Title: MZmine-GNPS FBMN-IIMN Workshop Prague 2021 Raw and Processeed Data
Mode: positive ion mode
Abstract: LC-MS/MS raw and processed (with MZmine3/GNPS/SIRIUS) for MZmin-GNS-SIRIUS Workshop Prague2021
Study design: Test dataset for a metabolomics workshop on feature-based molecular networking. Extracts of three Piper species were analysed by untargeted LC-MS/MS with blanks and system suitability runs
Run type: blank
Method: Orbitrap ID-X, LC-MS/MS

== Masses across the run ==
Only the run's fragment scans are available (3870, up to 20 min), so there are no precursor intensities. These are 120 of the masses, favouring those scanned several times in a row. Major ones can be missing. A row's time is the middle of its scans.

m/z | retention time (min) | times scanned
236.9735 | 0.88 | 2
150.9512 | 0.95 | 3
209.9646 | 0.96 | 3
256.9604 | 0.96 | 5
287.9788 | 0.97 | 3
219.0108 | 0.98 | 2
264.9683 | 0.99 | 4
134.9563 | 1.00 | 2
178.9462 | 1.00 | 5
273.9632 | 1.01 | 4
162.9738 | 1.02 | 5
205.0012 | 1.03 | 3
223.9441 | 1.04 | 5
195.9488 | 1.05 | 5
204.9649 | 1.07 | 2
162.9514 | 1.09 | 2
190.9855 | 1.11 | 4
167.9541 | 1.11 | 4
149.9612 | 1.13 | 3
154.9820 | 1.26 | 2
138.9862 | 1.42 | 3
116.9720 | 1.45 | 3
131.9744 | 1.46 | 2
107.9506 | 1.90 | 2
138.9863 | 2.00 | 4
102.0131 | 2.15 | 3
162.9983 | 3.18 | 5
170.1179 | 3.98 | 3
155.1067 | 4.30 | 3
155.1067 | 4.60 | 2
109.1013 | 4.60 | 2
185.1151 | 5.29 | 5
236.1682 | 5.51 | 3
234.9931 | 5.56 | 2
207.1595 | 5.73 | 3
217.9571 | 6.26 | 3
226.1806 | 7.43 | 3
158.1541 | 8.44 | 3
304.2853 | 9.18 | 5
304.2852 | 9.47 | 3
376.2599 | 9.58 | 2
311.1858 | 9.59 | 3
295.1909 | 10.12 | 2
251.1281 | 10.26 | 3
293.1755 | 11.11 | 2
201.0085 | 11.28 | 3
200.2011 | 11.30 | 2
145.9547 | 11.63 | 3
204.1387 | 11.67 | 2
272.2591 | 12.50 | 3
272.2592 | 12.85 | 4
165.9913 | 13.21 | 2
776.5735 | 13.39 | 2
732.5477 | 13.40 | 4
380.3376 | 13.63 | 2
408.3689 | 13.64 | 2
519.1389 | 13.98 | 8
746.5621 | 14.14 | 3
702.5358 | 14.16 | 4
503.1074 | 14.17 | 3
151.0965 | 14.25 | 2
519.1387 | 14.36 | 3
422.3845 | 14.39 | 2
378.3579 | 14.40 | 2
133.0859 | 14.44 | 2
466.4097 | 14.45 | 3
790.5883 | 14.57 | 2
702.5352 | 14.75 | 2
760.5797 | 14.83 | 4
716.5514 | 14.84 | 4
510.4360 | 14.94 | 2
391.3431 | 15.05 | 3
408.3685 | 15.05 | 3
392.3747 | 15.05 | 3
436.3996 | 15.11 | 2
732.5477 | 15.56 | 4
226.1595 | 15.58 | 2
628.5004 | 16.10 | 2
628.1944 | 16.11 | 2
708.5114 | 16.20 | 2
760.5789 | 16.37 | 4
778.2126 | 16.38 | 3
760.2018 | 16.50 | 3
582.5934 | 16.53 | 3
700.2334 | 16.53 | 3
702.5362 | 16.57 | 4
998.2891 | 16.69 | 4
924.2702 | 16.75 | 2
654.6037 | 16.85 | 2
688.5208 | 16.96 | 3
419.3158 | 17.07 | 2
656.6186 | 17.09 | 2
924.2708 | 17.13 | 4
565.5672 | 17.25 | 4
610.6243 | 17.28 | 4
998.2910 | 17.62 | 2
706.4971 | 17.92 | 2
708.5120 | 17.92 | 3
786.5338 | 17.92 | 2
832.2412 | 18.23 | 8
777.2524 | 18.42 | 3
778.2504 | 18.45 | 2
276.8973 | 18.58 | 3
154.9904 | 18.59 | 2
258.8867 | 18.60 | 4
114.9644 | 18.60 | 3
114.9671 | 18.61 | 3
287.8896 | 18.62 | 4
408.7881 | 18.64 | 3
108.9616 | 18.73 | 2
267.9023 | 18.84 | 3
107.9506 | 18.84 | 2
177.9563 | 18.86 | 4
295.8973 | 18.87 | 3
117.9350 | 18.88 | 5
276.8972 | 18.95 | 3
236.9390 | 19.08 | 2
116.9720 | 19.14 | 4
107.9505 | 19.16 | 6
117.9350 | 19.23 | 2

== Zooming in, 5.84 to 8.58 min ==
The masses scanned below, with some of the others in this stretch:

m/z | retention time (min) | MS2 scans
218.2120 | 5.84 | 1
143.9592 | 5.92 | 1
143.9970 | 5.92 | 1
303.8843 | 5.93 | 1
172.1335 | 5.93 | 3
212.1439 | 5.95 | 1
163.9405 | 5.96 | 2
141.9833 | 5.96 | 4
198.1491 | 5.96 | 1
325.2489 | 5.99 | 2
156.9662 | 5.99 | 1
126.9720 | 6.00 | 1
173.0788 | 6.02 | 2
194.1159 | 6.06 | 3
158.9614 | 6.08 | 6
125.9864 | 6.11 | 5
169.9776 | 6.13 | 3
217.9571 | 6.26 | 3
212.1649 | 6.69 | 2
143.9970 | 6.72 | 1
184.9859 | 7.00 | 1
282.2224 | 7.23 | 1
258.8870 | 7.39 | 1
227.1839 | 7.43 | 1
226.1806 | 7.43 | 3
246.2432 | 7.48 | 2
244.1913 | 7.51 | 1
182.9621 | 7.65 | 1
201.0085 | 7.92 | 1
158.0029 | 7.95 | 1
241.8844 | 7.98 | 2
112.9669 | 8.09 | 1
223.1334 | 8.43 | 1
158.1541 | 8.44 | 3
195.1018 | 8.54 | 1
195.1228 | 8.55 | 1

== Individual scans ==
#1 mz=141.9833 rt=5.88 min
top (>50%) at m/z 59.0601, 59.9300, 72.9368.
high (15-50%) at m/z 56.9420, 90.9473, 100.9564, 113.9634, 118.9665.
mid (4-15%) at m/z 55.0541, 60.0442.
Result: Reads as inorganic or metal-containing ion.

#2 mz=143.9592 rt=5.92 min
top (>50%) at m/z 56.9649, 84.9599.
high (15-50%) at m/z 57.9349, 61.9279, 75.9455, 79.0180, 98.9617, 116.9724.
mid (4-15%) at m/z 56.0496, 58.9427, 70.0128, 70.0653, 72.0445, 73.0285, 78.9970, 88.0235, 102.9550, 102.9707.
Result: Reads as inorganic or metal-containing ion.

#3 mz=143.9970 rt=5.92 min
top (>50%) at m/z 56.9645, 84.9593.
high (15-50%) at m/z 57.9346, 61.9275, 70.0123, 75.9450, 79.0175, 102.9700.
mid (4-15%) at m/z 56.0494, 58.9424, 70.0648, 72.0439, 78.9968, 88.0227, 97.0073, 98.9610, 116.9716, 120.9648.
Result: Reads as inorganic or metal-containing ion.

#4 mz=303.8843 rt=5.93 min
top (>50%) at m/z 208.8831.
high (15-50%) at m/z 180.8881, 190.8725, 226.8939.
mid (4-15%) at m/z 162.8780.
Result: Reads as inorganic or metal-containing ion.

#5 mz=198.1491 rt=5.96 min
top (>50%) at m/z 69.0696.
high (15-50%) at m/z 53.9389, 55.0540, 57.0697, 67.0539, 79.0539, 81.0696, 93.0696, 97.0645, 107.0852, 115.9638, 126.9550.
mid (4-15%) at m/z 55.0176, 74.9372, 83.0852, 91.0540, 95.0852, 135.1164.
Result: Ion formula C11H20NO2+; adduct and structure open.
Fragment ions:
  m/z 135.1164 C10H15+ (CH5NO2 lost)
  m/z 107.0852 C8H11+ (C3H9NO2 lost)
  m/z 97.0645 C6H9O+
  m/z 95.0852 C7H11+
  m/z 93.0696 C7H9+
  m/z 91.0540 C7H7+
  m/z 83.0852 C6H11+
  m/z 81.0696 C6H9+
  m/z 79.0539 C6H7+
  m/z 69.0696 C5H9+
  m/z 67.0539 C5H7+
  m/z 57.0697 C4H9+
  m/z 55.0540 C4H7+
  m/z 55.0176 C3H3O+

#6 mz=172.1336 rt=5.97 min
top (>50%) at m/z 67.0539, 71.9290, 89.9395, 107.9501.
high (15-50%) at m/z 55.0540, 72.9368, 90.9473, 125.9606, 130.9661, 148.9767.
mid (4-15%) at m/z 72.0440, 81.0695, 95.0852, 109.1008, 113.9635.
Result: Ion formula C9H18NO2+; adduct and structure open. This scan alone may not settle the call. Some main peaks are unassigned, so the spectrum may be mixed.

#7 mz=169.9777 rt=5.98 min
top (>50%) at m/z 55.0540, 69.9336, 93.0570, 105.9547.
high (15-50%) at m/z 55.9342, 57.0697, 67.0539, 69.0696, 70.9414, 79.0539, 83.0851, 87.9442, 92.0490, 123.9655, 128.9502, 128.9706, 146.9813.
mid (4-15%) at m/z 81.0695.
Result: No formula scored well. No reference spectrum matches.

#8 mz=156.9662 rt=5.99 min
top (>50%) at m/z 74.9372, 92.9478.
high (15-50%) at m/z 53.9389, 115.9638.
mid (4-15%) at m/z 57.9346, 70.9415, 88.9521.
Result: Reads as inorganic or metal-containing ion.

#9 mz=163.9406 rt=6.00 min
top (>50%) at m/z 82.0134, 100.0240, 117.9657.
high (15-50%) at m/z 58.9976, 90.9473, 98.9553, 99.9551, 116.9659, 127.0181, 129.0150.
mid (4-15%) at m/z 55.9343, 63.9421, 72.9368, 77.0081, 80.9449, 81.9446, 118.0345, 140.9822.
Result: Reads as inorganic or metal-containing ion. This scan alone may not settle the call.

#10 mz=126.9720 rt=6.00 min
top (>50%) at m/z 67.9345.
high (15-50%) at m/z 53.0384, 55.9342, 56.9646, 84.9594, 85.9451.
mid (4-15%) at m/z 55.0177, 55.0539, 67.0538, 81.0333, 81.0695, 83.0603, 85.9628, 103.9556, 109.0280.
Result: Reads as inorganic or metal-containing ion.

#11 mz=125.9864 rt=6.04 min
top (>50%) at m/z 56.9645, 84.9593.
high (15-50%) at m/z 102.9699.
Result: Likely calcium adduct ion: CaC3H4NO2+.

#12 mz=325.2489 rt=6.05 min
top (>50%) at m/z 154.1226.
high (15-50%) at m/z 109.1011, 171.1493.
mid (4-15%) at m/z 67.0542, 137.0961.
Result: C18H33N2O3+; most likely C18H32N2O3 as [M+H]+. No structure assigned.
Fragment ions:
  m/z 171.1493 C9H19N2O+
  m/z 154.1226 C9H16NO+
  m/z 137.0961 C9H13O+
  m/z 109.1011 C8H13+
  m/z 67.0542 C5H7+

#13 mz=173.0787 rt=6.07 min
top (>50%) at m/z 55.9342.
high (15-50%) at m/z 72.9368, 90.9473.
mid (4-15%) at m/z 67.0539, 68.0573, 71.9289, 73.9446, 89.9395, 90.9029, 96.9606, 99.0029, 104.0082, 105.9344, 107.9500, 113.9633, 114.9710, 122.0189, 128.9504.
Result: Reads as inorganic or metal-containing ion.

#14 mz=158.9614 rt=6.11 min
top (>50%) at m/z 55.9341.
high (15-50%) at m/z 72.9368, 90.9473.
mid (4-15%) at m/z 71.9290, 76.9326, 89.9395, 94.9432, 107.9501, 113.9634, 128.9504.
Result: Reads as salt cluster ion.

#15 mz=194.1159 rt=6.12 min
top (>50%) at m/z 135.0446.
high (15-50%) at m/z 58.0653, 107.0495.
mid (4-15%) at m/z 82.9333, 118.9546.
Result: C11H16NO2+; most likely C11H15NO2 as [M+H]+. No structure assigned.
Fragment ions:
  m/z 135.0446 C8H7O2+ (C3H9N lost)
  m/z 107.0495 C7H7O+ (C4H9NO lost)
  m/z 58.0653 C3H8N+
Candidates for C11H15NO2 [M+H]+, with the chance of each:
  Butyl 4-aminobenzoate, CCCCOC(=O)c1ccc(N)cc1 (28%)
  pentyl pyridine-4-carboxylate, CCCCCOC(=O)c1ccncc1 (5%)
  none of these (67%)

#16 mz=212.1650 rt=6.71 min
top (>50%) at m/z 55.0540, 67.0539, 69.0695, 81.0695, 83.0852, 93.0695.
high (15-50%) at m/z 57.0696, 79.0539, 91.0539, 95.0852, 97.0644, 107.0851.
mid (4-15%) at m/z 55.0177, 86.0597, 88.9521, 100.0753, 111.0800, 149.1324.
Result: Ion formula C12H22NO2+; adduct and structure open.
Fragment ions:
  m/z 149.1324 C11H17+ (CH5NO2 lost)
  m/z 111.0800 C7H11O+
  m/z 107.0851 C8H11+
  m/z 100.0753 C5H10NO+
  m/z 97.0644 C6H9O+
  m/z 95.0852 C7H11+
  m/z 93.0695 C7H9+
  m/z 91.0539 C7H7+
  m/z 86.0597 C4H8NO+
  m/z 83.0852 C6H11+
  m/z 81.0695 C6H9+
  m/z 79.0539 C6H7+
  m/z 69.0695 C5H9+
  m/z 67.0539 C5H7+
  m/z 57.0696 C4H9+
  m/z 55.0540 C4H7+
  m/z 55.0177 C3H3O+
Candidates, with the chance of each:
  12-amino-12-oxododecanoic acid, NC(=O)CCCCCCCCCCC(=O)O as [M+H-H2O]+ (in silico) (6%)
  azacyclotridecane-2,13-dione, O=C1CCCCCCCCCCC(=O)N1 as [M+H]+ (6%)
  none of these (88%)

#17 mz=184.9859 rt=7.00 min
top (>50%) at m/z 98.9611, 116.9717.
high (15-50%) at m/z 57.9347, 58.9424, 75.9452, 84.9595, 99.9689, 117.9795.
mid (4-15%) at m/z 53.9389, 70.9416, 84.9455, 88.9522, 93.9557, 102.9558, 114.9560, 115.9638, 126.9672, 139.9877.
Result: Reads as inorganic or metal-containing ion.

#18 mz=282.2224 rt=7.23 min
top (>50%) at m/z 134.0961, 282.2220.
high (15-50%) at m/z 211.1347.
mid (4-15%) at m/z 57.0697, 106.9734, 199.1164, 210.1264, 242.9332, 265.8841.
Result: C20H28N+; most likely C20H27N as [M+H]+. No structure assigned. Likely class: Benzene and substituted derivatives.
Fragment ions:
  m/z 282.2220 precursor
  m/z 211.1347 C15H17N+•
  m/z 210.1264 C15H16N+ (C5H12 lost)
  m/z 134.0961 C9H12N+
  m/z 57.0697 C4H9+
Candidates for C20H27N [M+H]+, with the chance of each:
  N-phenyl-4-(2,4,4-trimethylpentan-2-yl)aniline, CC(C)(C)CC(C)(C)c1ccc(Nc2ccccc2)cc1 (34%)
  DBDPA, CC(C)(C)c1ccc(Nc2ccc(C(C)(C)C)cc2)cc1 (10%)
  4-(2-methylheptan-2-yl)-N-phenylaniline, CCCCCC(C)(C)c1ccc(Nc2ccccc2)cc1 (6%)
  none of these (50%)

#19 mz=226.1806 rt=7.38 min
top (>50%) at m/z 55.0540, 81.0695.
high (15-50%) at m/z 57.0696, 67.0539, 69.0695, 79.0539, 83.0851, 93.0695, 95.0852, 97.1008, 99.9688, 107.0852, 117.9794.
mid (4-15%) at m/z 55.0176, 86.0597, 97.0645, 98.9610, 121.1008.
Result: Ion formula C13H24NO2+; adduct and structure open.
Fragment ions:
  m/z 121.1008 C9H13+
  m/z 107.0852 C8H11+
  m/z 97.1008 C7H13+
  m/z 97.0645 C6H9O+
  m/z 95.0852 C7H11+
  m/z 93.0695 C7H9+
  m/z 86.0597 C4H8NO+
  m/z 83.0851 C6H11+
  m/z 81.0695 C6H9+
  m/z 79.0539 C6H7+
  m/z 69.0695 C5H9+
  m/z 67.0539 C5H7+
  m/z 57.0696 C4H9+
  m/z 55.0540 C4H7+
  m/z 55.0176 C3H3O+

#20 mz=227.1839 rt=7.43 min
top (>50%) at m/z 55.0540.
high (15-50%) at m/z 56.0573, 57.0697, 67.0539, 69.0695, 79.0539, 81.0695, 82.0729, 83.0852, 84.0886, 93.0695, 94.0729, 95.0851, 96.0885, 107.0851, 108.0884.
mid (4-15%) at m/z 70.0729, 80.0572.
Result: Ion formula C13H24NO2+; adduct and structure open. The selected precursor is its M+1 isotope peak.

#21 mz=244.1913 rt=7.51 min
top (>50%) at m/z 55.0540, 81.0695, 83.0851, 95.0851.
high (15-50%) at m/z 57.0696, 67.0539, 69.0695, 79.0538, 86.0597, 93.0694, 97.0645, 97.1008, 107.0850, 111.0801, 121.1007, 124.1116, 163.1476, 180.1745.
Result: C13H26NO3+; most likely C13H25NO3 as [M+H]+. No structure assigned. Likely class: Fatty Acyls.
Fragment ions:
  m/z 180.1745 C12H22N+ (CH2O2 + H2O lost)
  m/z 163.1476 C12H19+
  m/z 124.1116 C8H14N+
  m/z 121.1007 C9H13+
  m/z 111.0801 C7H11O+
  m/z 107.0850 C8H11+
  m/z 97.1008 C7H13+
  m/z 97.0645 C6H9O+
  m/z 95.0851 C7H11+
  m/z 93.0694 C7H9+
  m/z 86.0597 C4H8NO+
  m/z 83.0851 C6H11+
  m/z 81.0695 C6H9+
  m/z 79.0538 C6H7+
  m/z 69.0695 C5H9+
  m/z 67.0539 C5H7+
  m/z 57.0696 C4H9+
  m/z 55.0540 C4H7+
Candidates for C13H25NO3 [M+H]+, with the chance of each:
  13-amino-13-oxotridecanoic acid, NC(=O)CCCCCCCCCCCC(=O)O (in silico) (15%)
  none of these (85%)

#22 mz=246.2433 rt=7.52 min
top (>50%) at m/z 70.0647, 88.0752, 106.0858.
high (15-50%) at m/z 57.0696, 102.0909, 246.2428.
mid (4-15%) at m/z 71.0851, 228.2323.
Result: Ion formula C14H32NO2+; adduct and structure open.
Fragment ions:
  m/z 246.2428 precursor
  m/z 228.2323 C14H30NO+ (H2O lost)
  m/z 71.0851 C5H11+
  m/z 57.0696 C4H9+

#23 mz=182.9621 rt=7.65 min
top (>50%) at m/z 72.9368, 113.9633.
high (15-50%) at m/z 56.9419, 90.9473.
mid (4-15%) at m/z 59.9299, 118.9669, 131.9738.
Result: Reads as inorganic or metal-containing ion.

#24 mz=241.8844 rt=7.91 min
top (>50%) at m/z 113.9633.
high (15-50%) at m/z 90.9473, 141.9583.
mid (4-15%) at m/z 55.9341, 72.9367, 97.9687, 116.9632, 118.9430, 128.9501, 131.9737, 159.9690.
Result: Reads as inorganic or metal-containing ion.

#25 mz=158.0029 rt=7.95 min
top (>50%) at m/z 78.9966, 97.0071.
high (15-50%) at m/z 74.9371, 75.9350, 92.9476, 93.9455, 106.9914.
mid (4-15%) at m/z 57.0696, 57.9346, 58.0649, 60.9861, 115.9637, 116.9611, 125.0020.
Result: No formula scored well. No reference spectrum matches.

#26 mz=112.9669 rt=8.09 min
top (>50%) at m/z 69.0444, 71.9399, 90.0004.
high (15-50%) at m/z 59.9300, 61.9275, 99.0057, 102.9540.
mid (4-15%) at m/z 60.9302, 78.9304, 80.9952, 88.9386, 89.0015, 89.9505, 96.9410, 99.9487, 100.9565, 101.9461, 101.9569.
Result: Reads as inorganic or metal-containing ion.

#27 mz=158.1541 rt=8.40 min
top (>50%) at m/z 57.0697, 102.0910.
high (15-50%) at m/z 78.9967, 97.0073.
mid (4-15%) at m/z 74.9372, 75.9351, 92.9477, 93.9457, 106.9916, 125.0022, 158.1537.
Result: C9H20NO+; most likely C9H19NO as [M+H]+. No structure assigned.
Fragment ions:
  m/z 158.1537 precursor
  m/z 102.0910 C5H12NO+ (C4H8 lost)
  m/z 57.0697 C4H9+
Candidates for C9H19NO [M+H]+, with the chance of each:
  N,N-dibutylformamide, CCCCN(C=O)CCCC (38%)
  none of these (62%)

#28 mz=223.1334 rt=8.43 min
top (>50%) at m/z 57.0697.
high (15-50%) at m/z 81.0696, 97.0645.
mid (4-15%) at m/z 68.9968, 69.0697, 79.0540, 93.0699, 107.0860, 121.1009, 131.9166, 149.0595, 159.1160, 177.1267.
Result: Ion formula C13H19O3+; adduct and structure open.
Fragment ions:
  m/z 177.1267 C12H17O+ (CH2O2 lost)
  m/z 159.1160 C12H15+ (CH2O2 + H2O lost)
  m/z 149.0595 C9H9O2+ (C4H10O lost)
  m/z 121.1009 C9H13+
  m/z 107.0860 C8H11+
  m/z 97.0645 C6H9O+
  m/z 93.0699 C7H9+
  m/z 81.0696 C6H9+
  m/z 79.0540 C6H7+
  m/z 69.0697 C5H9+
  m/z 68.9968 C3HO2+
  m/z 57.0697 C4H9+

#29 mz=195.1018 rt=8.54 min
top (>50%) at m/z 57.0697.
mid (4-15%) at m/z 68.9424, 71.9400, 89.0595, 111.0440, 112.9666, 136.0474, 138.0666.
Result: C11H15O3+; most likely C11H14O3 as [M+H]+. No structure assigned.
Fragment ions:
  m/z 111.0440 C6H7O2+ (C5H8O lost)
  m/z 57.0697 C4H9+

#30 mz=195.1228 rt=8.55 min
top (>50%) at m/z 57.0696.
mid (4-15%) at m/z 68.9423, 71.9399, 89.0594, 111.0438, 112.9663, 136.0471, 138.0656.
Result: C8H19O5+; most likely C8H18O5 as [M+H]+. No structure assigned.
Fragment ions:
  m/z 111.0438 C6H7O2+
  m/z 89.0594 C4H9O2+
  m/z 57.0696 C4H9+
Candidates for C8H18O5 [M+H]+, with the chance of each:
  1-[1-[1-(1-hydroxyethoxy)ethoxy]ethoxy]ethanol, CC(O)OC(C)OC(C)OC(C)O (9%)
  1-butoxyperoxyperoxybutane, CCCCOOOOOCCCC (5%)
  2-methyl-2-[(2-methylpropan-2-yl)oxyperoxyperoxy]propane, CC(C)(C)OOOOOC(C)(C)C (5%)
  none of these (81%)

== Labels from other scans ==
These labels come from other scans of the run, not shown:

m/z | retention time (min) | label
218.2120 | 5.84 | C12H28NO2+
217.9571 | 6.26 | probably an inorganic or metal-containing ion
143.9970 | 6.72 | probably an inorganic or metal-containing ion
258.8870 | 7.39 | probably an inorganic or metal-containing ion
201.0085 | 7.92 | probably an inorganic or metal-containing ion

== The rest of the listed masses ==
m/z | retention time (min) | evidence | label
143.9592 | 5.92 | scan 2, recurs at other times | probably an inorganic or metal-containing ion (perhaps background, or a peak's tail)
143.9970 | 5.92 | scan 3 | probably an inorganic or metal-containing ion
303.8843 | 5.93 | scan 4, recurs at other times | probably an inorganic or metal-containing ion (perhaps background, or a peak's tail)
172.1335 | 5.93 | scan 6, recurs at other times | probably C9H18NO2+ (the spectrum may be mixed) (perhaps background, or a peak's tail)
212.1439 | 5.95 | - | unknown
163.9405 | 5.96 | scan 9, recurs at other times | probably an inorganic or metal-containing ion (perhaps background, or a peak's tail)
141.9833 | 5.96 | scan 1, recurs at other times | probably an inorganic or metal-containing ion (perhaps background, or a peak's tail)
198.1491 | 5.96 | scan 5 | C11H20NO2+
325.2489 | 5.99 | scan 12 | probably C18H32N2O3 [M+H]+
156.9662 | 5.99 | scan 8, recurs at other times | probably an inorganic or metal-containing ion (perhaps background, or a peak's tail)
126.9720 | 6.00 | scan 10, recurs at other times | probably an inorganic or metal-containing ion (perhaps background, or a peak's tail)
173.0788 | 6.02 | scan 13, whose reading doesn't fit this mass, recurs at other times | unknown (perhaps background, or a peak's tail)
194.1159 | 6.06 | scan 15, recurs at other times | probably C11H15NO2 [M+H]+ (perhaps background, or a peak's tail)
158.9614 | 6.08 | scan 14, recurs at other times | probably a salt cluster ion (perhaps background, or a peak's tail)
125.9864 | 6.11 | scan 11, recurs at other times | probably a calcium adduct ion (perhaps background, or a peak's tail)
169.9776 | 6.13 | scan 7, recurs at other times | unknown (perhaps background, or a peak's tail)
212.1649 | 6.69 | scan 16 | C12H22NO2+
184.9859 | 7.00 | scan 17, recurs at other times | probably an inorganic or metal-containing ion (perhaps background, or a peak's tail)
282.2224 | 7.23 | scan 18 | probably C20H27N [M+H]+
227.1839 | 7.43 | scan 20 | perhaps an isotope peak of C13H24NO2+
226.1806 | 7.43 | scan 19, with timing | probably [M+H-H2O]+ of the molecule that gives 244.1913 (C13H25NO3)
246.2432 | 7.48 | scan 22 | C14H32NO2+
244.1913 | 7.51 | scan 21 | probably C13H25NO3 [M+H]+
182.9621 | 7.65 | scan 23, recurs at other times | probably an inorganic or metal-containing ion (perhaps background, or a peak's tail)
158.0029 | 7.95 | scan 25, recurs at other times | unknown (perhaps background, or a peak's tail)
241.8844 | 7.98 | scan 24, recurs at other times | probably an inorganic or metal-containing ion (perhaps background, or a peak's tail)
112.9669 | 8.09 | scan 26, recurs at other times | probably an inorganic or metal-containing ion (perhaps background, or a peak's tail)
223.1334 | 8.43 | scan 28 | C13H19O3+
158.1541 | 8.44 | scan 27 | probably C9H19NO [M+H]+
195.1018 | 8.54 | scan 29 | probably C11H14O3 [M+H]+
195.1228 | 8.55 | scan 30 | probably C8H18O5 [M+H]+

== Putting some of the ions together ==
- At 7.51 min, 2 masses probably come from one molecule, C13H25NO3: 244.1913 [M+H]+ and 226.1806 [M+H-H2O]+.